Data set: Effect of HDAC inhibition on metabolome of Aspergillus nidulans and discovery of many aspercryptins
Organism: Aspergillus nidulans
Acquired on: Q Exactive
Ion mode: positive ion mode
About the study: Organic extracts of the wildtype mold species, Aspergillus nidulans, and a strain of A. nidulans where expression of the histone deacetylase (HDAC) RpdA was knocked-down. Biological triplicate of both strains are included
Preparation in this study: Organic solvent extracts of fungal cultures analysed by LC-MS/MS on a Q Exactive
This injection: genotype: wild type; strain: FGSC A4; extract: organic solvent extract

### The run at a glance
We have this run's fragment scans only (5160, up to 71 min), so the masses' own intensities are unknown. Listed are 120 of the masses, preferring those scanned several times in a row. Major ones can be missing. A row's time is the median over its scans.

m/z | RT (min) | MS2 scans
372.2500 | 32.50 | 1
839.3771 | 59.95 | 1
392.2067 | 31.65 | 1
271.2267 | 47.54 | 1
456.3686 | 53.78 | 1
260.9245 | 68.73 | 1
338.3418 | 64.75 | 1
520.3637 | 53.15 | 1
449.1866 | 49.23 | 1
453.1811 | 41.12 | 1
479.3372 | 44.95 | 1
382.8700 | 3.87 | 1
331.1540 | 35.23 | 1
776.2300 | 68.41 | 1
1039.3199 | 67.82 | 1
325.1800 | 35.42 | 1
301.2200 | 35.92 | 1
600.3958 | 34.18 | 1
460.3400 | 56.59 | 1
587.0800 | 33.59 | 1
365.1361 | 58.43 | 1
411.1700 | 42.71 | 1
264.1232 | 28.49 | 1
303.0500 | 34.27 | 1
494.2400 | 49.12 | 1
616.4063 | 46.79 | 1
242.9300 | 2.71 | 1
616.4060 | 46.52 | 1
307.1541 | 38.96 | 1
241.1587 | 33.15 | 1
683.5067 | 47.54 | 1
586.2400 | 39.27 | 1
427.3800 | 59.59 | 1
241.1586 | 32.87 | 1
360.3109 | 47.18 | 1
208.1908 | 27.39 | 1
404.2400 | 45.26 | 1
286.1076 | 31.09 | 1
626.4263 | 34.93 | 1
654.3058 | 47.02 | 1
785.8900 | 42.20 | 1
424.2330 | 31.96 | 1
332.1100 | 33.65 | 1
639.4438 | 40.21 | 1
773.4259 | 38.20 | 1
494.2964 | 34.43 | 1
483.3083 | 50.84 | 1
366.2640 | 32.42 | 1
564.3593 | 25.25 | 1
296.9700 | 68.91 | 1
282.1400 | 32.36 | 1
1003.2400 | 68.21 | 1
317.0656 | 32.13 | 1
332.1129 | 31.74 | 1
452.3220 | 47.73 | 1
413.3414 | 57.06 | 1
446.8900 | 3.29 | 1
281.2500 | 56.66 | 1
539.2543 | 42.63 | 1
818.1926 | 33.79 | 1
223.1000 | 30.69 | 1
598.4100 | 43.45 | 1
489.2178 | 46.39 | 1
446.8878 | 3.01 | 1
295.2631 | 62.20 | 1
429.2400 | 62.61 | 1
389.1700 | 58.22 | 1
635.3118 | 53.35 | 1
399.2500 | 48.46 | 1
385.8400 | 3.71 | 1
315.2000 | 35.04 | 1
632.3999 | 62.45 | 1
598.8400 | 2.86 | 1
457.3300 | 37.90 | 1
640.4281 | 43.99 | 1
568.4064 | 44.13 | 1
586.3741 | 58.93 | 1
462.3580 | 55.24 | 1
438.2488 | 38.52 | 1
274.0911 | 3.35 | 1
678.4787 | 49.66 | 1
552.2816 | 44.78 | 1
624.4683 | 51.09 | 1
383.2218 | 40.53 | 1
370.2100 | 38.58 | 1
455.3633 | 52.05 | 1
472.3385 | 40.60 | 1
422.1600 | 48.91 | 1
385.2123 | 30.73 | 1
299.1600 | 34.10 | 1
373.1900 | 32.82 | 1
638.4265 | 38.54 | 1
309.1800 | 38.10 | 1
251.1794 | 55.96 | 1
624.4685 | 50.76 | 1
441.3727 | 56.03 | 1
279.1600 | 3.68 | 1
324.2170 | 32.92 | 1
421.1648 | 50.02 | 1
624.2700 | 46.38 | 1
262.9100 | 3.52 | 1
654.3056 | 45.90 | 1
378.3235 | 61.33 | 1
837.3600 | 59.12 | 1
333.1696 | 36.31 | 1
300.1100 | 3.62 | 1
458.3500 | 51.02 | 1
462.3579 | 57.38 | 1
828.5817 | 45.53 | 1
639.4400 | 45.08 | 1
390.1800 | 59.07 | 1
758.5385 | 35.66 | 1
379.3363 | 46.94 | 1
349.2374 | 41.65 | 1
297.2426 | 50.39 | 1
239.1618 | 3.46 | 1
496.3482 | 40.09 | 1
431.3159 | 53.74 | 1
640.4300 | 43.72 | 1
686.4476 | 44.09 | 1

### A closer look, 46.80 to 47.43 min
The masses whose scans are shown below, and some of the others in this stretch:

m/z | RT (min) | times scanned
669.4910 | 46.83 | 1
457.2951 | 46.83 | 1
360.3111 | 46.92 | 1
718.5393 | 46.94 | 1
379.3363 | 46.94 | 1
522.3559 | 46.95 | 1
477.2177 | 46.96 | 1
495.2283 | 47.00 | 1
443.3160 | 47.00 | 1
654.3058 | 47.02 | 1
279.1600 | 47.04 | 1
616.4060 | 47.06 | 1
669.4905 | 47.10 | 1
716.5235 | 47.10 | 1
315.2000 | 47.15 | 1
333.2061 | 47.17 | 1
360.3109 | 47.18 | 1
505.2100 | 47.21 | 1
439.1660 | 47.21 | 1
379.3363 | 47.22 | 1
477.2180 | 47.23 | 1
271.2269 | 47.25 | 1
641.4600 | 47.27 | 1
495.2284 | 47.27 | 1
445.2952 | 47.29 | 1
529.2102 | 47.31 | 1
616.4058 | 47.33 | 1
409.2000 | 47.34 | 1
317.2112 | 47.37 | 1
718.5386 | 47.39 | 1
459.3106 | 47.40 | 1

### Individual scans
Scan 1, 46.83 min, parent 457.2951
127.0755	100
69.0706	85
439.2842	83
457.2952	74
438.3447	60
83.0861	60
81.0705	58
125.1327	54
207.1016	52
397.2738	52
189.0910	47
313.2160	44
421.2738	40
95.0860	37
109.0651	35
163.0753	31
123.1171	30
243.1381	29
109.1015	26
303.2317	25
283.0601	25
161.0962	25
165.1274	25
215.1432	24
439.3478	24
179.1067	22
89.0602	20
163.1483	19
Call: Ion formula C28H41O5+; adduct and structure open. (p = 1.00).
Peak formulas, by exact mass:
- m/z 457.2952 C28H41O5+ precursor
- m/z 439.2842 C28H39O4+
- m/z 421.2738 C28H37O3+
- m/z 397.2738 C26H37O3+
- m/z 313.2160 C21H29O2+
- m/z 303.2317 C20H31O2+
- m/z 243.1381 C16H19O2+
- m/z 215.1432 C15H19O+
- m/z 207.1016 C12H15O3+
- m/z 189.0910 C12H13O2+
- m/z 179.1067 C11H15O2+
- m/z 165.1274 C11H17O+
- m/z 163.1483 C12H19+
- m/z 163.0753 C10H11O2+
- m/z 161.0962 C11H13O+
- m/z 127.0755 C7H11O2+
- m/z 125.1327 C9H17+
- m/z 123.1171 C9H15+
- m/z 109.1015 C8H13+
- m/z 109.0651 C7H9O+
- m/z 95.0860 C7H11+
- m/z 83.0861 C6H11+
- m/z 81.0705 C6H9+
- m/z 69.0706 C5H9+

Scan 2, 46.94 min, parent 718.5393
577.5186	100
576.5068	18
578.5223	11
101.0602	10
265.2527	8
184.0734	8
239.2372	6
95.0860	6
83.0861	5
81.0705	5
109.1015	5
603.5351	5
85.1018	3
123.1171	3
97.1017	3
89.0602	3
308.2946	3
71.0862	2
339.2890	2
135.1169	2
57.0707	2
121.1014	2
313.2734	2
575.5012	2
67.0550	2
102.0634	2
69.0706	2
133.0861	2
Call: Ion formula C39H77NO8P+; adduct and structure open. (p = 0.98). Class: Glycerophospholipids.
Peak formulas, by exact mass:
- m/z 577.5186 C37H69O4+
- m/z 265.2527 C18H33O+
- m/z 239.2372 C16H31O+
- m/z 184.0734 C5H15NO4P+
- m/z 109.1015 C8H13+
- m/z 101.0602 C5H9O2+
- m/z 95.0860 C7H11+
- m/z 83.0861 C6H11+
- m/z 81.0705 C6H9+

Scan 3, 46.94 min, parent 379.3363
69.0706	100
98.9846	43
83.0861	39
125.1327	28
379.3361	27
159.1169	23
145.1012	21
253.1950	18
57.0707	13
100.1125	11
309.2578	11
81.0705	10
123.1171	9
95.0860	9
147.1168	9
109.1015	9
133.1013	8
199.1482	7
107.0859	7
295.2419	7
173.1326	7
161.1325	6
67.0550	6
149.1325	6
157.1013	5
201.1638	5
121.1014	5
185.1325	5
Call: Ion formula C28H43+; adduct and structure open. (p = 1.00). Class: Steroids and steroid derivatives.
Peak formulas, by exact mass:
- m/z 379.3361 C28H43+ precursor
- m/z 309.2578 C23H33+
- m/z 295.2419 C22H31+
- m/z 253.1950 C19H25+
- m/z 201.1638 C15H21+
- m/z 199.1482 C15H19+
- m/z 185.1325 C14H17+
- m/z 173.1326 C13H17+
- m/z 161.1325 C12H17+
- m/z 159.1169 C12H15+
- m/z 157.1013 C12H13+
- m/z 149.1325 C11H17+
- m/z 147.1168 C11H15+
- m/z 145.1012 C11H13+
- m/z 133.1013 C10H13+
- m/z 125.1327 C9H17+
- m/z 123.1171 C9H15+
- m/z 121.1014 C9H13+
- m/z 109.1015 C8H13+
- m/z 107.0859 C8H11+
- m/z 95.0860 C7H11+
- m/z 83.0861 C6H11+
- m/z 81.0705 C6H9+
- m/z 69.0706 C5H9+
- m/z 67.0550 C5H7+
- m/z 57.0707 C4H9+
Chance of each structure:
- Ergosterol, CC(C)C(C)C=CC(C)C1CCC2C3=CC=C4CC(O)CCC4(C)C3CCC21C as [M+H-H2O]+ (0.26)
- CC(C)C(C)C=CC(C)C1CCC2C3C(O)C=C4CC(O)CCC4(C)C3CCC12C as [M+H-2H2O]+ (0.08)
- CC1=C(C=CC2=CCCC3(C)C2CCC3C(C)C=CC(C)C(C)C)CC(O)CC1 as [M+H-H2O]+ (0.04)
- ergosta-7,22-diene-3beta,6beta-diol, CC(C)C(C)C=CC(C)C1CCC2C3=CC(O)C4CC(O)CCC4(C)C3CCC21C as [M+H-2H2O]+ (0.03)
- other (0.59)

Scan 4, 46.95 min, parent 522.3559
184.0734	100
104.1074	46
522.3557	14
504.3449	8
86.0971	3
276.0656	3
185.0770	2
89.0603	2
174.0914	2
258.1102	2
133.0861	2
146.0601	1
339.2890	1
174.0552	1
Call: lysophosphatidylcholine; LPC 18:1; C26H52NO7P; [M+H]+. Double-bond position and branching are not determined.
Peak formulas, by exact mass:
- m/z 522.3557 C26H53NO7P+ precursor
- m/z 504.3449 C26H51NO6P+
- m/z 184.0734 C5H15NO4P+
- m/z 104.1074 C5H14NO+

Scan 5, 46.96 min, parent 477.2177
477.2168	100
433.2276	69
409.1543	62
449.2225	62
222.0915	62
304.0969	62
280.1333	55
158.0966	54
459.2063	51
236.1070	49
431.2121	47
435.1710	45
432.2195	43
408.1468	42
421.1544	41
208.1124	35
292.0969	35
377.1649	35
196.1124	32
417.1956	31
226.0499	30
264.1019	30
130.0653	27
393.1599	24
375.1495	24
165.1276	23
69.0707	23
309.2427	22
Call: Best ion formula, uncertain: C31H29N2O3+. (p = 0.81).
Peak formulas, by exact mass:
- m/z 477.2168 C31H29N2O3+ precursor
- m/z 459.2063 C31H27N2O2+
- m/z 449.2225 C30H29N2O2+
- m/z 435.1710 C28H23N2O3+
- m/z 433.2276 C30H29N2O+
- m/z 432.2195 C30H28N2O+•
- m/z 431.2121 C30H27N2O+
- m/z 421.1544 C27H21N2O3+
- m/z 409.1543 C26H21N2O3+
- m/z 408.1468 C26H20N2O3+•
- m/z 393.1599 C26H21N2O2+
- m/z 377.1649 C26H21N2O+
- m/z 375.1495 C26H19N2O+
- m/z 304.0969 C19H14NO3+
- m/z 292.0969 C18H14NO3+
- m/z 280.1333 C18H18NO2+
- m/z 264.1019 C17H14NO2+
- m/z 236.1070 C16H14NO+
- m/z 226.0499 C13H8NO3+
- m/z 222.0915 C15H12NO+
- m/z 208.1124 C15H14N+
- m/z 196.1124 C14H14N+
- m/z 165.1276 C11H17O+
- m/z 158.0966 C11H12N+
- m/z 130.0653 C9H8N+
- m/z 69.0707 C5H9+

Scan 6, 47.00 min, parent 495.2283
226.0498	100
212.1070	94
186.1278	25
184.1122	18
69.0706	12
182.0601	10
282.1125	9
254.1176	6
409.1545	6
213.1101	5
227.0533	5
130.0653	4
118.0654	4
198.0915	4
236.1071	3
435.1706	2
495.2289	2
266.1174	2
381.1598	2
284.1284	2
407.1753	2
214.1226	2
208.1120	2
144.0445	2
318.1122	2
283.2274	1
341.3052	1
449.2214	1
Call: Best ion formula, uncertain: C31H31N2O4+. This ion alone may not settle the call. (p = 0.74).
Peak formulas, by exact mass:
- m/z 495.2289 C31H31N2O4+ precursor
- m/z 409.1545 C26H21N2O3+
- m/z 282.1125 C17H16NO3+
- m/z 254.1176 C16H16NO2+
- m/z 226.0498 C13H8NO3+
- m/z 212.1070 C14H14NO+
- m/z 186.1278 C13H16N+
- m/z 184.1122 C13H14N+
- m/z 182.0601 C12H8NO+
- m/z 69.0706 C5H9+

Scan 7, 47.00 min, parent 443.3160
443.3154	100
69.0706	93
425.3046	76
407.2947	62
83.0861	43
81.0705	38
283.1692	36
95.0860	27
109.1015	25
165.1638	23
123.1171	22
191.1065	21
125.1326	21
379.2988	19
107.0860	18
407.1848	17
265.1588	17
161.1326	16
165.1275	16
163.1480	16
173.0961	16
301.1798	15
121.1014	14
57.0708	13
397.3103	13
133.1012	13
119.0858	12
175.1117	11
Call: Ion formula C28H43O4+; adduct and structure open. (p = 1.00).
Peak formulas, by exact mass:
- m/z 443.3154 C28H43O4+ precursor
- m/z 425.3046 C28H41O3+
- m/z 407.2947 C28H39O2+
- m/z 397.3103 C27H41O2+
- m/z 301.1798 C19H25O3+
- m/z 283.1692 C19H23O2+
- m/z 191.1065 C12H15O2+
- m/z 175.1117 C12H15O+
- m/z 173.0961 C12H13O+
- m/z 165.1638 C12H21+
- m/z 165.1275 C11H17O+
- m/z 163.1480 C12H19+
- m/z 161.1326 C12H17+
- m/z 133.1012 C10H13+
- m/z 125.1326 C9H17+
- m/z 123.1171 C9H15+
- m/z 121.1014 C9H13+
- m/z 119.0858 C9H11+
- m/z 109.1015 C8H13+
- m/z 107.0860 C8H11+
- m/z 95.0860 C7H11+
- m/z 83.0861 C6H11+
- m/z 81.0705 C6H9+
- m/z 69.0706 C5H9+
- m/z 57.0708 C4H9+

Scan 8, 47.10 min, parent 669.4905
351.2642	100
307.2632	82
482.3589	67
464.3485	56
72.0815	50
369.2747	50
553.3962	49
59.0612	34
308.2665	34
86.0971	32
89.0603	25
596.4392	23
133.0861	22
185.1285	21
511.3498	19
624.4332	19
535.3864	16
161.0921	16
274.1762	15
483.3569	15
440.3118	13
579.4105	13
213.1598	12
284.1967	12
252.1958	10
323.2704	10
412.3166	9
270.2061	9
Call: C34H65N6O7+; most likely C34H61N5O7 as [M+NH4]+. No structure assigned. (p = 0.99). Class: Peptidomimetics.
Peak formulas, by exact mass:
- m/z 624.4332 C32H58N5O7+
- m/z 596.4392 C31H58N5O6+
- m/z 553.3962 C29H53N4O6+
- m/z 535.3864 C29H51N4O5+
- m/z 511.3498 C26H47N4O6+
- m/z 323.2704 C19H35N2O2+
- m/z 307.2632 C20H35O2+
- m/z 274.1762 C12H24N3O4+
- m/z 252.1958 C15H26NO2+
- m/z 213.1598 C11H21N2O2+
- m/z 185.1285 C9H17N2O2+
- m/z 161.0921 C6H13N2O3+
- m/z 86.0971 C5H12N+
- m/z 72.0815 C4H10N+
- m/z 59.0612 C2H7N2+

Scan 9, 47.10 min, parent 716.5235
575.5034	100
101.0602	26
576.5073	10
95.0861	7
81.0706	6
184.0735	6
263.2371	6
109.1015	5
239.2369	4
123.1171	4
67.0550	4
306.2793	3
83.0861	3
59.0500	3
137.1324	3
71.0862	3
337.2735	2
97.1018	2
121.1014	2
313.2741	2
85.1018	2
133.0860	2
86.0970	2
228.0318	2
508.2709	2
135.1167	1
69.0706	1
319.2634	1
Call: Ion formula C39H75NO8P+; adduct and structure open. (p = 1.00). Class: Glycerophospholipids.
Peak formulas, by exact mass:
- m/z 575.5034 C37H67O4+
- m/z 263.2371 C18H31O+
- m/z 239.2369 C16H31O+
- m/z 184.0735 C5H15NO4P+
- m/z 123.1171 C9H15+
- m/z 109.1015 C8H13+
- m/z 101.0602 C5H9O2+
- m/z 95.0861 C7H11+
- m/z 81.0706 C6H9+

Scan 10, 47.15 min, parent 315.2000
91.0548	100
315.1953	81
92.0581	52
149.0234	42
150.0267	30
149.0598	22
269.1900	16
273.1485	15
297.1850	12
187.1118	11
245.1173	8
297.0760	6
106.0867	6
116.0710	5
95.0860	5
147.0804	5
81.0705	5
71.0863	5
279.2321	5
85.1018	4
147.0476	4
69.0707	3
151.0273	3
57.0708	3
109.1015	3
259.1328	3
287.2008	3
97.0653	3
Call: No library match. No formula scored well. By mass alone: 116.0710 C5H10NO2+, 106.0867 C4H12NO2+, 95.0860 C7H11+, 91.0548 C7H7+. Commonly read as 91.0548 (benzyl or tropylium), though other structures fit.

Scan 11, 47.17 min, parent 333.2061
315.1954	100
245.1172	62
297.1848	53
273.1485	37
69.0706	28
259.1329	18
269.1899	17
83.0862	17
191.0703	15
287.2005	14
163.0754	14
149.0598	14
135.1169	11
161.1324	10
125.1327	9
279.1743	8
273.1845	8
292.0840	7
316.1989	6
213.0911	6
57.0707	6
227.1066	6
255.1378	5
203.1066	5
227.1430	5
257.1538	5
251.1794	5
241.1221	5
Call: Ion formula C20H29O4+; adduct and structure open. (p = 1.00).
Peak formulas, by exact mass:
- m/z 315.1954 C20H27O3+
- m/z 297.1848 C20H25O2+
- m/z 287.2005 C19H27O2+
- m/z 279.1743 C20H23O+
- m/z 273.1485 C17H21O3+
- m/z 269.1899 C19H25O+
- m/z 259.1329 C16H19O3+
- m/z 257.1538 C17H21O2+
- m/z 255.1378 C17H19O2+
- m/z 251.1794 C19H23+
- m/z 245.1172 C15H17O3+
- m/z 227.1430 C16H19O+
- m/z 203.1066 C13H15O2+
- m/z 191.0703 C11H11O3+
- m/z 163.0754 C10H11O2+
- m/z 161.1324 C12H17+
- m/z 149.0598 C9H9O2+
- m/z 135.1169 C10H15+
- m/z 125.1327 C9H17+
- m/z 83.0862 C6H11+
- m/z 69.0706 C5H9+
- m/z 57.0707 C4H9+

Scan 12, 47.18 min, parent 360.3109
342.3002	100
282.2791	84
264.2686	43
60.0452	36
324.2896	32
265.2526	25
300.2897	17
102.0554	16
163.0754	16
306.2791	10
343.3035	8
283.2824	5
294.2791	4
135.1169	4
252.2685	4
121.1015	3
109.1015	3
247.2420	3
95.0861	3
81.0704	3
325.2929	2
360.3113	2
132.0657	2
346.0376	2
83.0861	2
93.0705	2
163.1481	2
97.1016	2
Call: [M+H]+ of Cer 20:0;O3, C20H41NO4; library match, given at the level the spectrum supports. Class: ceramide.
Peak formulas, by exact mass:
- m/z 360.3113 C20H42NO4+ precursor
- m/z 342.3002 C20H40NO3+
- m/z 324.2896 C20H38NO2+
- m/z 306.2791 C20H36NO+
- m/z 300.2897 C18H38NO2+
- m/z 294.2791 C19H36NO+
- m/z 282.2791 C18H36NO+
- m/z 265.2526 C18H33O+
- m/z 264.2686 C18H34N+
- m/z 252.2685 C17H34N+
- m/z 247.2420 C18H31+
- m/z 135.1169 C10H15+
- m/z 132.0657 C5H10NO3+
- m/z 121.1015 C9H13+
- m/z 109.1015 C8H13+
- m/z 102.0554 C4H8NO2+
- m/z 97.1016 C7H13+
- m/z 95.0861 C7H11+
- m/z 93.0705 C7H9+
- m/z 83.0861 C6H11+
- m/z 81.0704 C6H9+
- m/z 60.0452 C2H6NO+

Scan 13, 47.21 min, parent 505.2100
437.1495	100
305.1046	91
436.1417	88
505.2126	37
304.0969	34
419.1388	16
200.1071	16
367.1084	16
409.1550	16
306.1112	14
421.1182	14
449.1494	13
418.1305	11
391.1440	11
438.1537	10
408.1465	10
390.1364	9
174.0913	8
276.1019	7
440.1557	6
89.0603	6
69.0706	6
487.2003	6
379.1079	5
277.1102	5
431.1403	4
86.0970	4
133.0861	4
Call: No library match. Ranked ion formulas (unconfirmed): C30H30N2NaO4+ 0.19. Losses from the precursor: C4H8 to 449.1494, C5H8 to 437.1495. By mass alone: 89.0603 C4H9O2+, 69.0706 C5H9+.

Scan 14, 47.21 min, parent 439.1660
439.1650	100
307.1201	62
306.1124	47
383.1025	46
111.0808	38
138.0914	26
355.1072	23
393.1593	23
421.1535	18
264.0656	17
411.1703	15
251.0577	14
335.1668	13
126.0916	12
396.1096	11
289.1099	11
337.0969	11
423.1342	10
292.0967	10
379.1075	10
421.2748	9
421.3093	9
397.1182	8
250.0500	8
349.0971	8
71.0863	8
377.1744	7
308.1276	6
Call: C27H23N2O4+; most likely C27H22N2O4 as [M+H]+. No structure assigned. (p = 0.76).
Peak formulas, by exact mass:
- m/z 439.1650 C27H23N2O4+ precursor
- m/z 423.1342 C26H19N2O4+
- m/z 411.1703 C26H23N2O3+
- m/z 397.1182 C24H17N2O4+
- m/z 393.1593 C26H21N2O2+
- m/z 383.1025 C23H15N2O4+
- m/z 379.1075 C24H15N2O3+
- m/z 349.0971 C23H13N2O2+
- m/z 337.0969 C22H13N2O2+
- m/z 335.1668 C25H21N+•
- m/z 307.1201 C19H17NO3+•
- m/z 306.1124 C19H16NO3+
- m/z 292.0967 C18H14NO3+
- m/z 289.1099 C19H15NO2+•
- m/z 264.0656 C16H10NO3+
- m/z 251.0577 C15H9NO3+•
- m/z 250.0500 C15H8NO3+
- m/z 138.0914 C8H12NO+
- m/z 126.0916 C7H12NO+
- m/z 111.0808 C7H11O+
- m/z 71.0863 C5H11+
Chance of each structure for C27H22N2O4 [M+H]+:
- Semicochliodinol A, CC(C)=CCc1ccc2[nH]cc(C3=C(O)C(=O)C(c4c[nH]c5ccccc45)=C(O)C3=O)c2c1 (0.29)
- Semicochliodinol B, CC(C)=CCc1ccc2c(C3=C(O)C(=O)C(c4c[nH]c5ccccc45)=C(O)C3=O)c[nH]c2c1 (0.13)
- Asterriquinone SU-5228, CC(C)=CCc1[nH]c2ccccc2c1C1=C(O)C(=O)C(c2c[nH]c3ccccc23)=C(O)C1=O (0.07)
- other (0.51)

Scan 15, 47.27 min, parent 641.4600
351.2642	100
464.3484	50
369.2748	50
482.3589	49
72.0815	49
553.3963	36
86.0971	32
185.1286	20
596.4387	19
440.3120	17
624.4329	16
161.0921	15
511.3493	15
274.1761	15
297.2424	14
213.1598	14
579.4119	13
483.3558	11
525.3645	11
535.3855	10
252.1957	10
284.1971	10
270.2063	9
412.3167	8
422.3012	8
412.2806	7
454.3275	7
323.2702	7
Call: C32H61N6O7+; most likely C32H57N5O7 as [M+NH4]+. No structure assigned. (p = 1.00). Class: Peptidomimetics.
Peak formulas, by exact mass:
- m/z 624.4329 C32H58N5O7+
- m/z 596.4387 C31H58N5O6+
- m/z 579.4119 C31H55N4O6+
- m/z 553.3963 C29H53N4O6+
- m/z 535.3855 C29H51N4O5+
- m/z 525.3645 C27H49N4O6+
- m/z 511.3493 C26H47N4O6+
- m/z 483.3558 C25H47N4O5+
- m/z 323.2702 C19H35N2O2+
- m/z 297.2424 C18H33O3+
- m/z 284.1971 C14H26N3O3+
- m/z 274.1761 C12H24N3O4+
- m/z 270.2063 C15H28NO3+
- m/z 252.1957 C15H26NO2+
- m/z 213.1598 C11H21N2O2+
- m/z 185.1286 C9H17N2O2+
- m/z 161.0921 C6H13N2O3+
- m/z 86.0971 C5H12N+
- m/z 72.0815 C4H10N+
Chance of each structure for C32H57N5O7 [M+NH4]+:
- emericellamide F, CCCCCCCCC(C)C1CC(=O)NCC(=O)NC(C(C)C)C(=O)NC(CC(C)C)C(=O)NC(C)C(=O)NC(C)C(=O)O1 (0.07)
- emericellamide E, CCCCCCCCCC1OC(=O)C(C)NC(=O)C(C)NC(=O)C(CC(C)C)NC(=O)C(C(C)C)NC(=O)CNC(=O)C1C (0.03)
- other (0.90)

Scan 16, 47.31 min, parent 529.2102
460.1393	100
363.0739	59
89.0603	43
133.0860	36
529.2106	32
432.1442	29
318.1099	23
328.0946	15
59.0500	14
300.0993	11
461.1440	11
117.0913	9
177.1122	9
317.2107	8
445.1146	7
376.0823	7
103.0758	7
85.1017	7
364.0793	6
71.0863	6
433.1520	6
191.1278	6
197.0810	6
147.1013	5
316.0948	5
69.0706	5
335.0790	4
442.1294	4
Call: C32H30N2NaO4+; most likely C32H30N2O4 as [M+Na]+. No structure assigned. This ion alone may not settle the call. (p = 0.73).
Peak formulas, by exact mass:
- m/z 529.2106 C32H30N2NaO4+ precursor
- m/z 460.1393 C27H21N2NaO4+•
- m/z 433.1520 C26H22N2NaO3+
- m/z 432.1442 C26H21N2NaO3+•
- m/z 363.0739 C21H12N2NaO3+
- m/z 335.0790 C20H12N2NaO2+
- m/z 328.0946 C19H15NNaO3+
- m/z 318.1099 C18H17NNaO3+
- m/z 316.0948 C18H15NNaO3+
- m/z 300.0993 C18H15NNaO2+
- m/z 197.0810 C10H13O4+
- m/z 191.1278 C9H19O4+
- m/z 147.1013 C7H15O3+
- m/z 117.0913 C6H13O2+
- m/z 103.0758 C5H11O2+
- m/z 85.1017 C6H13+
- m/z 71.0863 C5H11+
- m/z 69.0706 C5H9+
- m/z 59.0500 C3H7O+

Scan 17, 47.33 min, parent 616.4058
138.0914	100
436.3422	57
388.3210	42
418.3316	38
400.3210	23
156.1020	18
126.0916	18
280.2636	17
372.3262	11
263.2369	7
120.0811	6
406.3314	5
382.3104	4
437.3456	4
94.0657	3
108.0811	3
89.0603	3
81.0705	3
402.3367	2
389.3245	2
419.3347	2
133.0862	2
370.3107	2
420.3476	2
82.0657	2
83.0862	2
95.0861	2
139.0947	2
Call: C32H58NO10+; most likely C32H57NO10 as [M+H]+. No structure assigned. (p = 0.87).
Peak formulas, by exact mass:
- m/z 436.3422 C26H46NO4+
- m/z 418.3316 C26H44NO3+
- m/z 406.3314 C25H44NO3+
- m/z 388.3210 C25H42NO2+
- m/z 372.3262 C25H42NO+
- m/z 280.2636 C18H34NO+
- m/z 263.2369 C18H31O+
- m/z 156.1020 C8H14NO2+
- m/z 138.0914 C8H12NO+
- m/z 126.0916 C7H12NO+
- m/z 120.0811 C8H10N+

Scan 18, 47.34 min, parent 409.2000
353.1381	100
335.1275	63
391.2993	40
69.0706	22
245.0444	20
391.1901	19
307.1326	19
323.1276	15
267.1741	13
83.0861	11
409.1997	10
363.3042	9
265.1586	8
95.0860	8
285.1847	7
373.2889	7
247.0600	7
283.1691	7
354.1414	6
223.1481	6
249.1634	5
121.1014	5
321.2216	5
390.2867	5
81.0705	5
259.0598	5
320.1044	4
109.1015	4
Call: C25H29O5+; most likely C25H28O5 as [M+H]+. No structure assigned. (p = 0.84).
Peak formulas, by exact mass:
- m/z 409.1997 C25H29O5+ precursor
- m/z 391.1901 C25H27O4+
- m/z 353.1381 C21H21O5+
- m/z 335.1275 C21H19O4+
- m/z 323.1276 C20H19O4+
- m/z 321.2216 C23H29O+
- m/z 307.1326 C20H19O3+
- m/z 285.1847 C19H25O2+
- m/z 283.1691 C19H23O2+
- m/z 267.1741 C19H23O+
- m/z 265.1586 C19H21O+
- m/z 259.0598 C14H11O5+
- m/z 247.0600 C13H11O5+
- m/z 245.0444 C13H9O5+
- m/z 223.1481 C17H19+
- m/z 121.1014 C9H13+
- m/z 109.1015 C8H13+
- m/z 95.0860 C7H11+
- m/z 83.0861 C6H11+
- m/z 81.0705 C6H9+
- m/z 69.0706 C5H9+

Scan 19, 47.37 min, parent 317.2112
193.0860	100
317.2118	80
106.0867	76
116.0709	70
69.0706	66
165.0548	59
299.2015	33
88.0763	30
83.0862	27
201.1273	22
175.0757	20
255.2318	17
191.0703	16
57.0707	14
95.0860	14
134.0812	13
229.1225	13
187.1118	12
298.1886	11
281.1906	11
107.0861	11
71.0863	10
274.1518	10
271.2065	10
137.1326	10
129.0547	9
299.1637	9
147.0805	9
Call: Ion formula C20H29O3+; adduct and structure open. (p = 0.99).
Peak formulas, by exact mass:
- m/z 317.2118 C20H29O3+ precursor
- m/z 299.2015 C20H27O2+
- m/z 281.1906 C20H25O+
- m/z 271.2065 C19H27O+
- m/z 229.1225 C15H17O2+
- m/z 201.1273 C14H17O+
- m/z 193.0860 C11H13O3+
- m/z 191.0703 C11H11O3+
- m/z 187.1118 C13H15O+
- m/z 175.0757 C11H11O2+
- m/z 165.0548 C9H9O3+
- m/z 147.0805 C10H11O+
- m/z 137.1326 C10H17+
- m/z 129.0547 C6H9O3+
- m/z 107.0861 C8H11+
- m/z 95.0860 C7H11+
- m/z 83.0862 C6H11+
- m/z 71.0863 C5H11+
- m/z 69.0706 C5H9+
- m/z 57.0707 C4H9+

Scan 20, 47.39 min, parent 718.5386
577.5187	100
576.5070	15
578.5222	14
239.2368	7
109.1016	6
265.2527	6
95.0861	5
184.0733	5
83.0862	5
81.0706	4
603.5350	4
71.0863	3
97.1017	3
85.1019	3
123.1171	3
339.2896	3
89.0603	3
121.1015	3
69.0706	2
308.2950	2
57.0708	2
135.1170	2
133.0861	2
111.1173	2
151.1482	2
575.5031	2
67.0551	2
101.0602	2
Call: Ion formula C39H77NO8P+; adduct and structure open. (p = 1.00). Class: Glycerophospholipids.
Peak formulas, by exact mass:
- m/z 577.5187 C37H69O4+
- m/z 265.2527 C18H33O+
- m/z 239.2368 C16H31O+
- m/z 184.0733 C5H15NO4P+
- m/z 109.1016 C8H13+
- m/z 95.0861 C7H11+
- m/z 83.0862 C6H11+
- m/z 81.0706 C6H9+

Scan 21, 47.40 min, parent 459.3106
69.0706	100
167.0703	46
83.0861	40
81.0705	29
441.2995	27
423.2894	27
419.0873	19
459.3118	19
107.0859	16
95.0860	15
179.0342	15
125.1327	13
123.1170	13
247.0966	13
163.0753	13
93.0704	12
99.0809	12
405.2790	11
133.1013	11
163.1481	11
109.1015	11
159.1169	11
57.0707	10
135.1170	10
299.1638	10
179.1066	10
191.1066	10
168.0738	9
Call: Ion formula C28H43O5+; adduct and structure open. (p = 1.00).
Peak formulas, by exact mass:
- m/z 459.3118 C28H43O5+ precursor
- m/z 441.2995 C28H41O4+
- m/z 423.2894 C28H39O3+
- m/z 405.2790 C28H37O2+
- m/z 299.1638 C19H23O3+
- m/z 247.0966 C14H15O4+
- m/z 191.1066 C12H15O2+
- m/z 179.1066 C11H15O2+
- m/z 179.0342 C9H7O4+
- m/z 167.0703 C9H11O3+
- m/z 163.1481 C12H19+
- m/z 163.0753 C10H11O2+
- m/z 159.1169 C12H15+
- m/z 135.1170 C10H15+
- m/z 133.1013 C10H13+
- m/z 125.1327 C9H17+
- m/z 123.1170 C9H15+
- m/z 109.1015 C8H13+
- m/z 107.0859 C8H11+
- m/z 99.0809 C6H11O+
- m/z 95.0860 C7H11+
- m/z 93.0704 C7H9+
- m/z 83.0861 C6H11+
- m/z 81.0705 C6H9+
- m/z 69.0706 C5H9+
- m/z 57.0707 C4H9+

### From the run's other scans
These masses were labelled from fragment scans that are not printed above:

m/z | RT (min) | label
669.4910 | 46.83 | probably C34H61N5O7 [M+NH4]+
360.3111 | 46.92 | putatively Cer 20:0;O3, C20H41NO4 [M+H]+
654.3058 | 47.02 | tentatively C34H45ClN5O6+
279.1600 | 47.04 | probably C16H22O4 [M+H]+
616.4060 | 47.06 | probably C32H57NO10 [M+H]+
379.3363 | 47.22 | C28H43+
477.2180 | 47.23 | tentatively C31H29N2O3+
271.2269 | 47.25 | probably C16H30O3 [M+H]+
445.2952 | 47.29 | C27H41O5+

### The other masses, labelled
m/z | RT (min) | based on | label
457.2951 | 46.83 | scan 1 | C28H41O5+
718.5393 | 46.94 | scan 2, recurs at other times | C39H77NO8P+ (perhaps background, or a peak's tail)
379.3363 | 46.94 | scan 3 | C28H43+
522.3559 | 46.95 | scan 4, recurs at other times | LPC 18:1, C26H52NO7P [M+H]+ (perhaps background, or a peak's tail)
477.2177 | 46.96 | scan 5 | tentatively C31H29N2O3+
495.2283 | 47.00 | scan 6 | tentatively C31H31N2O4+
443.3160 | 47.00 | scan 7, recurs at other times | C28H43O4+ (perhaps background, or a peak's tail)
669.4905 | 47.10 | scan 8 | probably C34H61N5O7 [M+NH4]+
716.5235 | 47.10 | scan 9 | C39H75NO8P+
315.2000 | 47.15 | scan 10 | unknown
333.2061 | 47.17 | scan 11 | C20H29O4+
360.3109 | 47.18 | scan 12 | putatively Cer 20:0;O3, C20H41NO4 [M+H]+
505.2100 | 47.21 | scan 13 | unknown
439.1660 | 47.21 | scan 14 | probably C27H22N2O4 [M+H]+
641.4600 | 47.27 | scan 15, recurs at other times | probably C32H57N5O7 [M+NH4]+ (perhaps background, or a peak's tail)
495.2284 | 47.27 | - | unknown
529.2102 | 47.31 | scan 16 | probably C32H30N2O4 [M+Na]+
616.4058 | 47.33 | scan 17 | probably C32H57NO10 [M+H]+
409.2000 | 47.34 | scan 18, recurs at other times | probably C25H28O5 [M+H]+ (perhaps background, or a peak's tail)
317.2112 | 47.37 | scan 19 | C20H29O3+
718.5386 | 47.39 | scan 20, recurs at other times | C39H77NO8P+ (perhaps background, or a peak's tail)
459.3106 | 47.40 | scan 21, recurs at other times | C28H43O5+ (perhaps background, or a peak's tail)